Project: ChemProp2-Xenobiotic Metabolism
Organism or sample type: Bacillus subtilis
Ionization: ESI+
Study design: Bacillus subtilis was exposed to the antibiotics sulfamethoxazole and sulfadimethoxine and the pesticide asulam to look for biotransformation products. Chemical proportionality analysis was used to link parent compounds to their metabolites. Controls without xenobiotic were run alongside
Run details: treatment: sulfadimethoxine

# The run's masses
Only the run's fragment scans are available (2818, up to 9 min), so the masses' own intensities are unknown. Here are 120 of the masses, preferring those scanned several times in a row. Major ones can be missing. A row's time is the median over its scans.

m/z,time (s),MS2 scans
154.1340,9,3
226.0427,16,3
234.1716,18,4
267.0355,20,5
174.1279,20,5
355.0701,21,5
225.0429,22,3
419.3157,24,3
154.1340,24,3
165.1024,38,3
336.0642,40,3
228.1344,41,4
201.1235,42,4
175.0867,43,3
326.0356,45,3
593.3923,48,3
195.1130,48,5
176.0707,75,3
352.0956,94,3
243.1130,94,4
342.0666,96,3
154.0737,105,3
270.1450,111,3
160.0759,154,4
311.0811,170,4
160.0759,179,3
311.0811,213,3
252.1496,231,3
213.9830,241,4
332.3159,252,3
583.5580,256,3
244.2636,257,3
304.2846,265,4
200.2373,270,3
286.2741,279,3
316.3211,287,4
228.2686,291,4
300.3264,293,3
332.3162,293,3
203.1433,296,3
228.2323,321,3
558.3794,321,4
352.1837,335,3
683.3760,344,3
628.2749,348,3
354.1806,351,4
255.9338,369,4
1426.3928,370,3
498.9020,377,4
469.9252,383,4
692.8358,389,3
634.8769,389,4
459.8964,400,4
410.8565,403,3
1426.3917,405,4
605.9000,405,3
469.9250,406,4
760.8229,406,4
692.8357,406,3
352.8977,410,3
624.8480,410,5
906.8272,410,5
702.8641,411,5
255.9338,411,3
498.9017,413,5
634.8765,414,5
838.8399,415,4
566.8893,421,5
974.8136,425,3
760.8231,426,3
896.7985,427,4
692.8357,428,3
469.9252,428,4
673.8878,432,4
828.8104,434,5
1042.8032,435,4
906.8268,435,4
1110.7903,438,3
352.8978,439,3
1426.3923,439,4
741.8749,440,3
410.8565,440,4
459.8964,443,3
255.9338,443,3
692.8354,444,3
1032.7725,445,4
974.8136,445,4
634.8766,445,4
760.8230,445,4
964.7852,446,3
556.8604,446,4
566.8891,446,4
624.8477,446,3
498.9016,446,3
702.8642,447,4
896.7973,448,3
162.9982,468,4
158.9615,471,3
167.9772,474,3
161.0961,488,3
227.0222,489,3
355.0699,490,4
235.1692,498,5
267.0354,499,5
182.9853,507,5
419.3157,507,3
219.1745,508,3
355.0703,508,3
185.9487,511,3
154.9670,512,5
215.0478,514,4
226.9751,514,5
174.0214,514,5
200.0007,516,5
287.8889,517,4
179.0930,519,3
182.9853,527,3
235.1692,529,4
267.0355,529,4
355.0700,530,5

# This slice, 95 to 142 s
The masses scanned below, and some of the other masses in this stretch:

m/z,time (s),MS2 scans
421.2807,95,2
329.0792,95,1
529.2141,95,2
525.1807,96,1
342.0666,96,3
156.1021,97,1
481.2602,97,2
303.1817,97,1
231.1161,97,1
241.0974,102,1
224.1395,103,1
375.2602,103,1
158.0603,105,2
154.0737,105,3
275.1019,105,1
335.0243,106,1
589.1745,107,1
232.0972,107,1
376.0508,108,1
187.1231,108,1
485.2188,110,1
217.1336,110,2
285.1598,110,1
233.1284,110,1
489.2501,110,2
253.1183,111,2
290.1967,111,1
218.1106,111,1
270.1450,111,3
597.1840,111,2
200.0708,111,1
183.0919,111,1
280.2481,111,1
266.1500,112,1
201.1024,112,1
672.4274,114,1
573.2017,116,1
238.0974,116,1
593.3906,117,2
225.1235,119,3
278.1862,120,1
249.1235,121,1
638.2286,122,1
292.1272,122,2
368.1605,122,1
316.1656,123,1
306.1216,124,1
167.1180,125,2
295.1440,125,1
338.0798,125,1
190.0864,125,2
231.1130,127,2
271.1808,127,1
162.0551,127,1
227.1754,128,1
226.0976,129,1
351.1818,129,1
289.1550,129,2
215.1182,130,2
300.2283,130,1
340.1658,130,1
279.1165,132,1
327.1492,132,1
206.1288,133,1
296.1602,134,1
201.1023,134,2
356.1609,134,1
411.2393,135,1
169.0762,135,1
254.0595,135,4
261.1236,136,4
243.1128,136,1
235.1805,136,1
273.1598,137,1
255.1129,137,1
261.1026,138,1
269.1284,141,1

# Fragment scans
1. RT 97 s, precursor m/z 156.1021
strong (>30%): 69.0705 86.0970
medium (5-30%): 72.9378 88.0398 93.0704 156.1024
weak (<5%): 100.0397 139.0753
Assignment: C8H14NO2+; most likely C8H13NO2 as [M+H]+. No structure assigned.
Annotated peaks:
- 69.0705 C5H9+
- 86.0970 C5H12N+
- 88.0398 C3H6NO2+
- 93.0704 C7H9+
- 100.0397 C4H6NO2+
- 139.0753 C8H11O2+
- 156.1024 C8H14NO2+ (precursor)
Possible structures for C8H13NO2 [M+H]+ (probability):
- 2-butan-2-yl-3-hydroxy-1,2-dihydropyrrol-5-one, CCC(C)C1NC(=O)C=C1O 0.08
- 3-hydroxy-2-(2-methylpropyl)-1,2-dihydropyrrol-5-one, CC(C)CC1NC(=O)C=C1O 0.05
- not listed 0.87

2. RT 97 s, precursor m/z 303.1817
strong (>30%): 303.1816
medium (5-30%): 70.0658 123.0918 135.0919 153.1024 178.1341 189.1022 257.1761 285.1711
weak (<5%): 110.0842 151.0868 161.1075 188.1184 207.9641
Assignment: Ion formula C16H23N4O2+; adduct and structure open.
Annotated peaks:
- 70.0658 C4H8N+
- 123.0918 C7H11N2+
- 135.0919 C8H11N2+
- 151.0868 C8H11N2O+
- 153.1024 C8H13N2O+
- 161.1075 C10H13N2+
- 178.1341 C10H16N3+
- 188.1184 C11H14N3+
- 189.1022 C11H13N2O+
- 257.1761 C15H21N4+
- 285.1711 C16H21N4O+
- 303.1816 C16H23N4O2+ (precursor)

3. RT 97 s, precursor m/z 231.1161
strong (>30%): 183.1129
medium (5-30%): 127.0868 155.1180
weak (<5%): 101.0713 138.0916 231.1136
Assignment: Ion formula C10H19N2O2S+; adduct and structure open. Likely class: Carboximidic acids and derivatives.
Annotated peaks:
- 101.0713 C4H9N2O+
- 127.0868 C6H11N2O+
- 138.0916 C8H12NO+
- 155.1180 C8H15N2O+
- 183.1129 C9H15N2O2+

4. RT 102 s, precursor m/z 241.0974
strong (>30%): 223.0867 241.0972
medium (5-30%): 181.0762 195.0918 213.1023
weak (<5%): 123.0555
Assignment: Ion formula C14H13N2O2+; adduct and structure open.
Annotated peaks:
- 123.0555 C6H7N2O+
- 181.0762 C12H9N2+
- 195.0918 C13H11N2+
- 213.1023 C13H13N2O+
- 223.0867 C14H11N2O+
- 241.0972 C14H13N2O2+ (precursor)

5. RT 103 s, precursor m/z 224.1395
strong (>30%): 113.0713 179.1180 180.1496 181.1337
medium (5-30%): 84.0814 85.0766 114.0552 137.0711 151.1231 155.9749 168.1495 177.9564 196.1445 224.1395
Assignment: Ion formula C11H18N3O2+; adduct and structure open.
Annotated peaks:
- 84.0814 C5H10N+
- 85.0766 C4H9N2+
- 113.0713 C5H9N2O+
- 114.0552 C5H8NO2+
- 137.0711 C7H9N2O+
- 151.1231 C9H15N2+
- 168.1495 C9H18N3+
- 179.1180 C10H15N2O+
- 180.1496 C10H18N3+
- 181.1337 C10H17N2O+
- 196.1445 C10H18N3O+
- 224.1395 C11H18N3O2+ (precursor)

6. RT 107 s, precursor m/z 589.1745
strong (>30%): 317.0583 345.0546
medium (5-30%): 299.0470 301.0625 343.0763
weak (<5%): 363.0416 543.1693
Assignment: Unassigned.

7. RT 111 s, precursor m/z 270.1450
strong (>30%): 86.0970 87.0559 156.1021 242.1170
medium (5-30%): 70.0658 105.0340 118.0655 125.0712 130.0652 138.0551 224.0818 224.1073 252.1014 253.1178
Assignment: Best ion formula, uncertain: C12H20N3O4+.
Annotated peaks:
- 70.0658 C4H8N+
- 86.0970 C5H12N+
- 87.0559 C3H7N2O+
- 105.0340 C7H5O+
- 118.0655 C8H8N+
- 125.0712 C6H9N2O+
- 130.0652 C9H8N+
- 138.0551 C7H8NO2+
- 156.1021 C8H14NO2+
- 253.1178 C12H17N2O4+

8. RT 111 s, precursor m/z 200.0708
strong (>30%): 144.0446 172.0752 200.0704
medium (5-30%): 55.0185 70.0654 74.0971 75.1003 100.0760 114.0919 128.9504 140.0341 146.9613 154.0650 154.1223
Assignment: [M+H-H2O]+ of C12H11NO3; best candidate, uncertain: 4-(1H-indol-3-yl)-4-oxobutanoic acid, O=C(O)CCC(=O)c1c[nH]c2ccccc12.
Annotated peaks:
- 55.0185 C3H3O+
- 144.0446 C9H6NO+
- 154.0650 C11H8N+
- 172.0752 C11H10NO+
- 200.0704 C12H10NO2+ (precursor)
Possible structures for C12H11NO3 [M+H-H2O]+ (probability):
- 4-(1H-indol-3-yl)-4-oxobutanoic acid, O=C(O)CCC(=O)c1c[nH]c2ccccc12 0.51
- not listed 0.49

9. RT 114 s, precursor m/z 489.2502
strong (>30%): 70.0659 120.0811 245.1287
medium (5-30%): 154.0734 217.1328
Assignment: Ion formula C28H33N4O4+; adduct and structure open. Likely class: Carboxylic acids and derivatives.
Annotated peaks:
- 70.0659 C4H8N+
- 120.0811 C8H10N+
- 154.0734 C7H10N2O2+•
- 245.1287 C14H17N2O2+

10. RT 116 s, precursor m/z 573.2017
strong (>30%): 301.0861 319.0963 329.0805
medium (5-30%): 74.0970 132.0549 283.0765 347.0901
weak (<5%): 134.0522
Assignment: Ranked ion formulas (unconfirmed): C27H33N4O8S+ 0.10. Low-mass fragments fit 74.0970 C4H12N+.

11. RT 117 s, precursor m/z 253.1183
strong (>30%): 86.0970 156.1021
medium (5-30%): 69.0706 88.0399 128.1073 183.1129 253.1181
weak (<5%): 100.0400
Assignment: Ion formula C12H17N2O4+; adduct and structure open.
Annotated peaks:
- 69.0706 C5H9+
- 86.0970 C5H12N+
- 88.0399 C3H6NO2+
- 100.0400 C4H6NO2+
- 128.1073 C7H14NO+
- 156.1021 C8H14NO2+
- 183.1129 C9H15N2O2+
- 253.1181 C12H17N2O4+ (precursor)

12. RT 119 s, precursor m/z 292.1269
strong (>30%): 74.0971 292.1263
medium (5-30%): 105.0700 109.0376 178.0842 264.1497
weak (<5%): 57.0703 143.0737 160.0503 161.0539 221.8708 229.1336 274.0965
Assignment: Ion formula C12H19N3NaO4+; adduct and structure open. Likely class: Carboxylic acids and derivatives. This ion alone may not settle the call.
Annotated peaks:
- 57.0703 C4H9+
- 74.0971 C4H12N+
- 105.0700 C8H9+
- 109.0376 C3H6N2NaO+
- 160.0503 C8H6N3O+
- 161.0539 C3H10N2NaO4+
- 178.0842 C8H13NNaO2+
- 292.1263 C12H19N3NaO4+ (precursor)

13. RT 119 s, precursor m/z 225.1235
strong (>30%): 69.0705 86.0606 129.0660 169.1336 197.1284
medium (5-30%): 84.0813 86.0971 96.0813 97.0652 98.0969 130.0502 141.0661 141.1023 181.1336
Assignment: Ion formula C11H17N2O3+; adduct and structure open.
Annotated peaks:
- 69.0705 C5H9+
- 84.0813 C5H10N+
- 86.0606 C4H8NO+
- 86.0971 C5H12N+
- 96.0813 C6H10N+
- 97.0652 C6H9O+
- 98.0969 C6H12N+
- 129.0660 C5H9N2O2+
- 130.0502 C5H8NO3+
- 141.0661 C6H9N2O2+
- 141.1023 C7H13N2O+
- 169.1336 C9H17N2O+
- 181.1336 C10H17N2O+
- 197.1284 C10H17N2O2+

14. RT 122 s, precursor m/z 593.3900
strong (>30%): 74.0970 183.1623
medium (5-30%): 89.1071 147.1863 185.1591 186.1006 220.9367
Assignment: Low-mass fragments fit 89.1071 C4H13N2+, 74.0970 C4H12N+.

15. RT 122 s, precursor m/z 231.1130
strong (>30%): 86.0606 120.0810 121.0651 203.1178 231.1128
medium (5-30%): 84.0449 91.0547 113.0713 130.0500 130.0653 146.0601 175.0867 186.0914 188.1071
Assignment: Ion formula C13H15N2O2+; adduct and structure open.
Annotated peaks:
- 84.0449 C4H6NO+
- 86.0606 C4H8NO+
- 91.0547 C7H7+
- 113.0713 C5H9N2O+
- 120.0810 C8H10N+
- 121.0651 C8H9O+
- 130.0653 C9H8N+
- 146.0601 C9H8NO+
- 175.0867 C10H11N2O+
- 186.0914 C12H12NO+
- 188.1071 C12H14NO+
- 203.1178 C12H15N2O+
- 231.1128 C13H15N2O2+ (precursor)

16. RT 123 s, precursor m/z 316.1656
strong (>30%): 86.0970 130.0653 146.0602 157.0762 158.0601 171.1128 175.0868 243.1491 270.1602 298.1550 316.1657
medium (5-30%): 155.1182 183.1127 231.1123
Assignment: Level 2: C17H21N3O3 | [M+H]+ | CC(C)CC1NC(=O)C2CC3(O)c4ccccc4NC3N2C1=O Stereochemistry is not determined.
Annotated peaks:
- 86.0970 C5H12N+
- 130.0653 C9H8N+
- 146.0602 C9H8NO+
- 155.1182 C8H15N2O+
- 157.0762 C10H9N2+
- 158.0601 C10H8NO+
- 171.1128 C8H15N2O2+
- 175.0868 C10H11N2O+
- 183.1127 C9H15N2O2+
- 243.1491 C15H19N2O+
- 270.1602 C16H20N3O+
- 298.1550 C17H20N3O2+
- 316.1657 C17H22N3O3+ (precursor)

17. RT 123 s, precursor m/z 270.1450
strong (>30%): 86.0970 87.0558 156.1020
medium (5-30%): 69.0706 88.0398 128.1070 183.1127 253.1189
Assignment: Ion formula C12H20N3O4+; adduct and structure open. Likely class: Carboxylic acids and derivatives.
Annotated peaks:
- 69.0706 C5H9+
- 86.0970 C5H12N+
- 87.0558 C3H7N2O+
- 88.0398 C3H6NO2+
- 128.1070 C7H14NO+
- 156.1020 C8H14NO2+
- 183.1127 C9H15N2O2+
- 253.1189 C12H17N2O4+

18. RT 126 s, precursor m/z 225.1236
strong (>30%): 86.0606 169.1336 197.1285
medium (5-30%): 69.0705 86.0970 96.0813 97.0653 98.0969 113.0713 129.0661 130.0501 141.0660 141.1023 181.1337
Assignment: Ion formula C11H17N2O3+; adduct and structure open.
Annotated peaks:
- 69.0705 C5H9+
- 86.0606 C4H8NO+
- 86.0970 C5H12N+
- 96.0813 C6H10N+
- 97.0653 C6H9O+
- 98.0969 C6H12N+
- 113.0713 C5H9N2O+
- 129.0661 C5H9N2O2+
- 130.0501 C5H8NO3+
- 141.0660 C6H9N2O2+
- 141.1023 C7H13N2O+
- 169.1336 C9H17N2O+
- 181.1337 C10H17N2O+
- 197.1285 C10H17N2O2+

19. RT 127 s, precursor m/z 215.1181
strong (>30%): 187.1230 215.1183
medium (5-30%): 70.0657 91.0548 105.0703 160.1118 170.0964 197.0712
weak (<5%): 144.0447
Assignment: Ion formula C13H15N2O+; adduct and structure open.
Annotated peaks:
- 70.0657 C4H8N+
- 91.0548 C7H7+
- 105.0703 C8H9+
- 144.0447 C9H6NO+
- 160.1118 C11H14N+
- 170.0964 C12H12N+
- 187.1230 C12H15N2+
- 215.1183 C13H15N2O+ (precursor)

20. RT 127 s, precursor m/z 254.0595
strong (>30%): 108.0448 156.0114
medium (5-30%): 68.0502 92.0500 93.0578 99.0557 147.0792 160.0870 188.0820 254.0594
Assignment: C10H12N3O3S+; most likely C10H11N3O3S as [M+H]+. No structure assigned. Likely class: Benzene and substituted derivatives.
Annotated peaks:
- 68.0502 C4H6N+
- 92.0500 C6H6N+
- 93.0578 C6H7N+•
- 99.0557 C4H7N2O+
- 108.0448 C6H6NO+
- 147.0792 C8H9N3+•
- 156.0114 C6H6NO2S+
- 160.0870 C9H10N3+
- 188.0820 C10H10N3O+
- 254.0594 C10H12N3O3S+ (precursor)

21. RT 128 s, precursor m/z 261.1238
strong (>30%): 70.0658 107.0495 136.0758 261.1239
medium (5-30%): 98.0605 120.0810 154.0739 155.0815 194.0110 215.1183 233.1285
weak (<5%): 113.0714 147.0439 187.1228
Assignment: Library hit: cyclo(tyrosyl-prolyl); C14H16N2O3; [M+H]+; O=C1C(Cc2ccc(O)cc2)N=C(O)C2CCCN12. Belongs to Organic acids and derivatives > Carboxylic acids and derivatives.
Annotated peaks:
- 70.0658 C4H8N+ pyrrolinium (proline/pyrrolidine immonium)
- 98.0605 C5H8NO+
- 107.0495 C7H7O+ hydroxybenzyl
- 113.0714 C5H9N2O+
- 136.0758 C8H10NO+ tyrosine immonium
- 147.0439 C9H7O2+
- 155.0815 C7H11N2O2+
- 233.1285 C13H17N2O2+
- 261.1239 C14H17N2O3+ (precursor)

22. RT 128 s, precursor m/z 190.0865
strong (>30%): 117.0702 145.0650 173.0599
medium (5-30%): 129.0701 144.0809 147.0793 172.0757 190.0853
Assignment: C11H12NO2+; most likely C11H11NO2 as [M+H]+. No structure assigned.
Annotated peaks:
- 117.0702 C9H9+
- 129.0701 C10H9+
- 144.0809 C10H10N+
- 145.0650 C10H9O+
- 172.0757 C11H10NO+
- 173.0599 C11H9O2+
- 190.0853 C11H12NO2+ (precursor)

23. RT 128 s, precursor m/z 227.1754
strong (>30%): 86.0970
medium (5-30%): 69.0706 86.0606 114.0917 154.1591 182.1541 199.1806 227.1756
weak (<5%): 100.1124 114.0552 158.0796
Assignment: Ion formula C12H23N2O2+; adduct and structure open. Likely class: Carboxylic acids and derivatives.
Annotated peaks:
- 69.0706 C5H9+
- 86.0606 C4H8NO+
- 86.0970 C5H12N+
- 100.1124 C6H14N+
- 114.0552 C5H8NO2+
- 114.0917 C6H12NO+
- 154.1591 C10H20N+
- 182.1541 C11H20NO+
- 199.1806 C11H23N2O+
- 227.1756 C12H23N2O2+ (precursor)

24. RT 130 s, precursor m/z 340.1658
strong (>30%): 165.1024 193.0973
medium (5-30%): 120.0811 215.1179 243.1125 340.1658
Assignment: Ion formula C19H22N3O3+; adduct and structure open. Likely class: Carboxylic acids and derivatives.
Annotated peaks:
- 120.0811 C8H10N+
- 165.1024 C9H13N2O+
- 193.0973 C10H13N2O2+
- 215.1179 C13H15N2O+
- 243.1125 C14H15N2O2+
- 340.1658 C19H22N3O3+ (precursor)

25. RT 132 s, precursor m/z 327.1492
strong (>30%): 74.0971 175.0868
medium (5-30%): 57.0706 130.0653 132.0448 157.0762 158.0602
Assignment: Low-mass fragments fit 157.0762 C10H9N2+, 130.0653 C9H8N+.

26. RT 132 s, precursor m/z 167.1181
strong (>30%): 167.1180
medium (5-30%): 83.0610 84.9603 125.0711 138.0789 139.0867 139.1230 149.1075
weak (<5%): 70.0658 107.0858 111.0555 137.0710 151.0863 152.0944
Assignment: C9H15N2O+; most likely C9H14N2O as [M+H]+. No structure assigned.
Annotated peaks:
- 70.0658 C4H8N+
- 83.0610 C4H7N2+
- 107.0858 C8H11+
- 111.0555 C5H7N2O+
- 125.0711 C6H9N2O+
- 137.0710 C7H9N2O+
- 138.0789 C7H10N2O+•
- 139.0867 C7H11N2O+
- 139.1230 C8H15N2+
- 149.1075 C9H13N2+
- 151.0863 C8H11N2O+
- 167.1180 C9H15N2O+ (precursor)
Possible structures for C9H14N2O [M+H]+ (probability):
- CCC(C)c1nccnc1OC 0.25
- CCC(C)c1cnc(C)c(O)n1 (in silico) 0.03
- CCC(C)c1ncc(C)[nH]c1=O (in silico) 0.03
- not listed 0.69

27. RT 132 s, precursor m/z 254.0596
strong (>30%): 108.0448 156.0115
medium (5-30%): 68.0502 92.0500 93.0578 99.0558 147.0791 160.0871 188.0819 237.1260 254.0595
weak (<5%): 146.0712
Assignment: C10H12N3O3S+; most likely C10H11N3O3S as [M+H]+. No structure assigned. Likely class: Benzene and substituted derivatives.
Annotated peaks:
- 68.0502 C4H6N+
- 92.0500 C6H6N+
- 93.0578 C6H7N+•
- 99.0558 C4H7N2O+
- 108.0448 C6H6NO+
- 146.0712 C8H8N3+
- 147.0791 C8H9N3+•
- 156.0115 C6H6NO2S+
- 160.0871 C9H10N3+
- 188.0819 C10H10N3O+
- 254.0595 C10H12N3O3S+ (precursor)

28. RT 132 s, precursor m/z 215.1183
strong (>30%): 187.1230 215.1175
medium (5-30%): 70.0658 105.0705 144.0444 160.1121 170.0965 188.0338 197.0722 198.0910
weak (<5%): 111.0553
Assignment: Ion formula C13H15N2O+; adduct and structure open. May be an in-source fragment.
Annotated peaks:
- 70.0658 C4H8N+
- 105.0705 C8H9+
- 111.0553 C5H7N2O+
- 144.0444 C9H6NO+
- 160.1121 C11H14N+
- 170.0965 C12H12N+
- 187.1230 C12H15N2+
- 198.0910 C13H12NO+
- 215.1175 C13H15N2O+ (precursor)

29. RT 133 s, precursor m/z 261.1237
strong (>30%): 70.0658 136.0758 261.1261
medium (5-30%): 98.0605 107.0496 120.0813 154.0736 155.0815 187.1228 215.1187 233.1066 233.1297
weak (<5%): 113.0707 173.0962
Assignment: Level 2: cyclo(tyrosyl-prolyl) | C14H16N2O3 | [M+H]+ | O=C1C(Cc2ccc(O)cc2)N=C(O)C2CCCN12.
Annotated peaks:
- 70.0658 C4H8N+ pyrrolinium (proline/pyrrolidine immonium)
- 98.0605 C5H8NO+
- 107.0496 C7H7O+ hydroxybenzyl
- 113.0707 C5H9N2O+
- 136.0758 C8H10NO+ tyrosine immonium
- 155.0815 C7H11N2O2+
- 233.1297 C13H17N2O2+
- 261.1261 C14H17N2O3+ (precursor)

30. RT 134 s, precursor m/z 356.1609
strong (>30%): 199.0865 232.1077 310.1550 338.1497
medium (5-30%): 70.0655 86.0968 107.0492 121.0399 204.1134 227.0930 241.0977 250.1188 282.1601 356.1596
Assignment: C19H22N3O4+; most likely C19H21N3O4 as [M+H]+. No structure assigned.
Annotated peaks:
- 70.0655 C4H8N+
- 86.0968 C5H12N+
- 107.0492 C7H7O+
- 121.0399 C6H5N2O+
- 199.0865 C12H11N2O+
- 204.1134 C11H14N3O+
- 232.1077 C12H14N3O2+
- 241.0977 C14H13N2O2+
- 250.1188 C12H16N3O3+
- 282.1601 C17H20N3O+
- 310.1550 C18H20N3O2+
- 338.1497 C19H20N3O3+
- 356.1596 C19H22N3O4+ (precursor)

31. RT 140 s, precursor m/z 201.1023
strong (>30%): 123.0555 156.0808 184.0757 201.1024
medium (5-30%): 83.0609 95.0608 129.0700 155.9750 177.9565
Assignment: Level 4: C12H13N2O+.
Annotated peaks:
- 83.0609 C4H7N2+
- 95.0608 C5H7N2+
- 123.0555 C6H7N2O+
- 129.0700 C10H9+
- 156.0808 C11H10N+
- 184.0757 C12H10NO+
- 201.1024 C12H13N2O+ (precursor)

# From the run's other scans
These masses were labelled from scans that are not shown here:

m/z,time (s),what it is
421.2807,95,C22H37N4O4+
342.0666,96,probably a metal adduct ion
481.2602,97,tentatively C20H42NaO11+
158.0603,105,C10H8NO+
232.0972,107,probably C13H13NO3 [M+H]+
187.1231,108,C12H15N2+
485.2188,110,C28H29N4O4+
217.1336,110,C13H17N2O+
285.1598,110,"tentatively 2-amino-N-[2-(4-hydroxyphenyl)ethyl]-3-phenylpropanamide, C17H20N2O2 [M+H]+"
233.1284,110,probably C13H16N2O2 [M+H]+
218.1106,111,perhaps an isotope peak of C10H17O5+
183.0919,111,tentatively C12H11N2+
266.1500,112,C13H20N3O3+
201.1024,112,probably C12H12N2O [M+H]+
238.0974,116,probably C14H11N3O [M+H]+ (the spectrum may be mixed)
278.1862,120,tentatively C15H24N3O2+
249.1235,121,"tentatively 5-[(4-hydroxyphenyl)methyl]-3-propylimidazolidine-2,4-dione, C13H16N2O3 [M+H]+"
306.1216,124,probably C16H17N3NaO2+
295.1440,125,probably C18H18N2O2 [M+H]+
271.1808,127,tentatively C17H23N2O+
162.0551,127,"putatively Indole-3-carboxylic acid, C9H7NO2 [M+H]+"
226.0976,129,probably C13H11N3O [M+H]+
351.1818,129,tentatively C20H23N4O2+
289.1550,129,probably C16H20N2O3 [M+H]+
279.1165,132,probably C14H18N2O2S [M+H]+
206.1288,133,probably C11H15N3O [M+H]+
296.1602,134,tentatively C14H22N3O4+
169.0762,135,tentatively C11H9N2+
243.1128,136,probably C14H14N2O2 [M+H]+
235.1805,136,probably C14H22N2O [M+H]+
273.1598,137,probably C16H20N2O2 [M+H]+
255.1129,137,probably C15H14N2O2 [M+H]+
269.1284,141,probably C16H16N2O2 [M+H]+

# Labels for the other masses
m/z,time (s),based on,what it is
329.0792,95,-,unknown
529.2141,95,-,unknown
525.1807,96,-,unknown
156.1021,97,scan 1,probably C8H13NO2 [M+H]+
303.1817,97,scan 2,C16H23N4O2+
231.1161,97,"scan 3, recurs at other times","C10H19N2O2S+ (perhaps background, or a peak's tail)"
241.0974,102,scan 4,C14H13N2O2+
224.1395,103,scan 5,C11H18N3O2+
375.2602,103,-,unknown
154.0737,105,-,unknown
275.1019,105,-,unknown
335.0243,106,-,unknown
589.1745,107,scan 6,unknown
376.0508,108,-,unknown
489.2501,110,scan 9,C28H33N4O4+
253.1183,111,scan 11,C12H17N2O4+
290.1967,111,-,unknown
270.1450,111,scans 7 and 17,tentatively C12H20N3O4+
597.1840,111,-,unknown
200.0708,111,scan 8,"tentatively 4-(1H-indol-3-yl)-4-oxobutanoic acid, C12H11NO3 [M+H-H2O]+"
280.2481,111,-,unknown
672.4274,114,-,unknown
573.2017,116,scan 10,unknown
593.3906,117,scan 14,unknown
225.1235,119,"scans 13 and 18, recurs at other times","C11H17N2O3+ (perhaps background, or a peak's tail)"
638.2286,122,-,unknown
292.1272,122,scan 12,probably C12H19N3NaO4+
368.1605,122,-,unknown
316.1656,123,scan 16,"putatively CC(C)CC1NC(=O)C2CC3(O)c4ccccc4NC3N2C1=O or an isomer, C17H21N3O3 [M+H]+"
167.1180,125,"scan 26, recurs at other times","probably C9H14N2O [M+H]+ (perhaps background, or a peak's tail)"
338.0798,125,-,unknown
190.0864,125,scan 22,probably C11H11NO2 [M+H]+
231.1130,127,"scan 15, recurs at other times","C13H15N2O2+ (perhaps background, or a peak's tail)"
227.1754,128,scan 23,C12H23N2O2+
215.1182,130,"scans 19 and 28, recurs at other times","C13H15N2O+ (perhaps background, or a peak's tail)"
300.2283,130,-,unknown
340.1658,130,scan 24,C19H22N3O3+
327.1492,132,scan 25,unknown
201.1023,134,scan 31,C12H13N2O+
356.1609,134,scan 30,probably C19H21N3O4 [M+H]+
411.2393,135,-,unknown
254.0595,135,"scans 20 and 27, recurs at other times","probably C10H11N3O3S [M+H]+ (perhaps background, or a peak's tail)"
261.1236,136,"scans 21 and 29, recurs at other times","putatively cyclo(tyrosyl-prolyl), C14H16N2O3 [M+H]+ (perhaps background, or a peak's tail)"
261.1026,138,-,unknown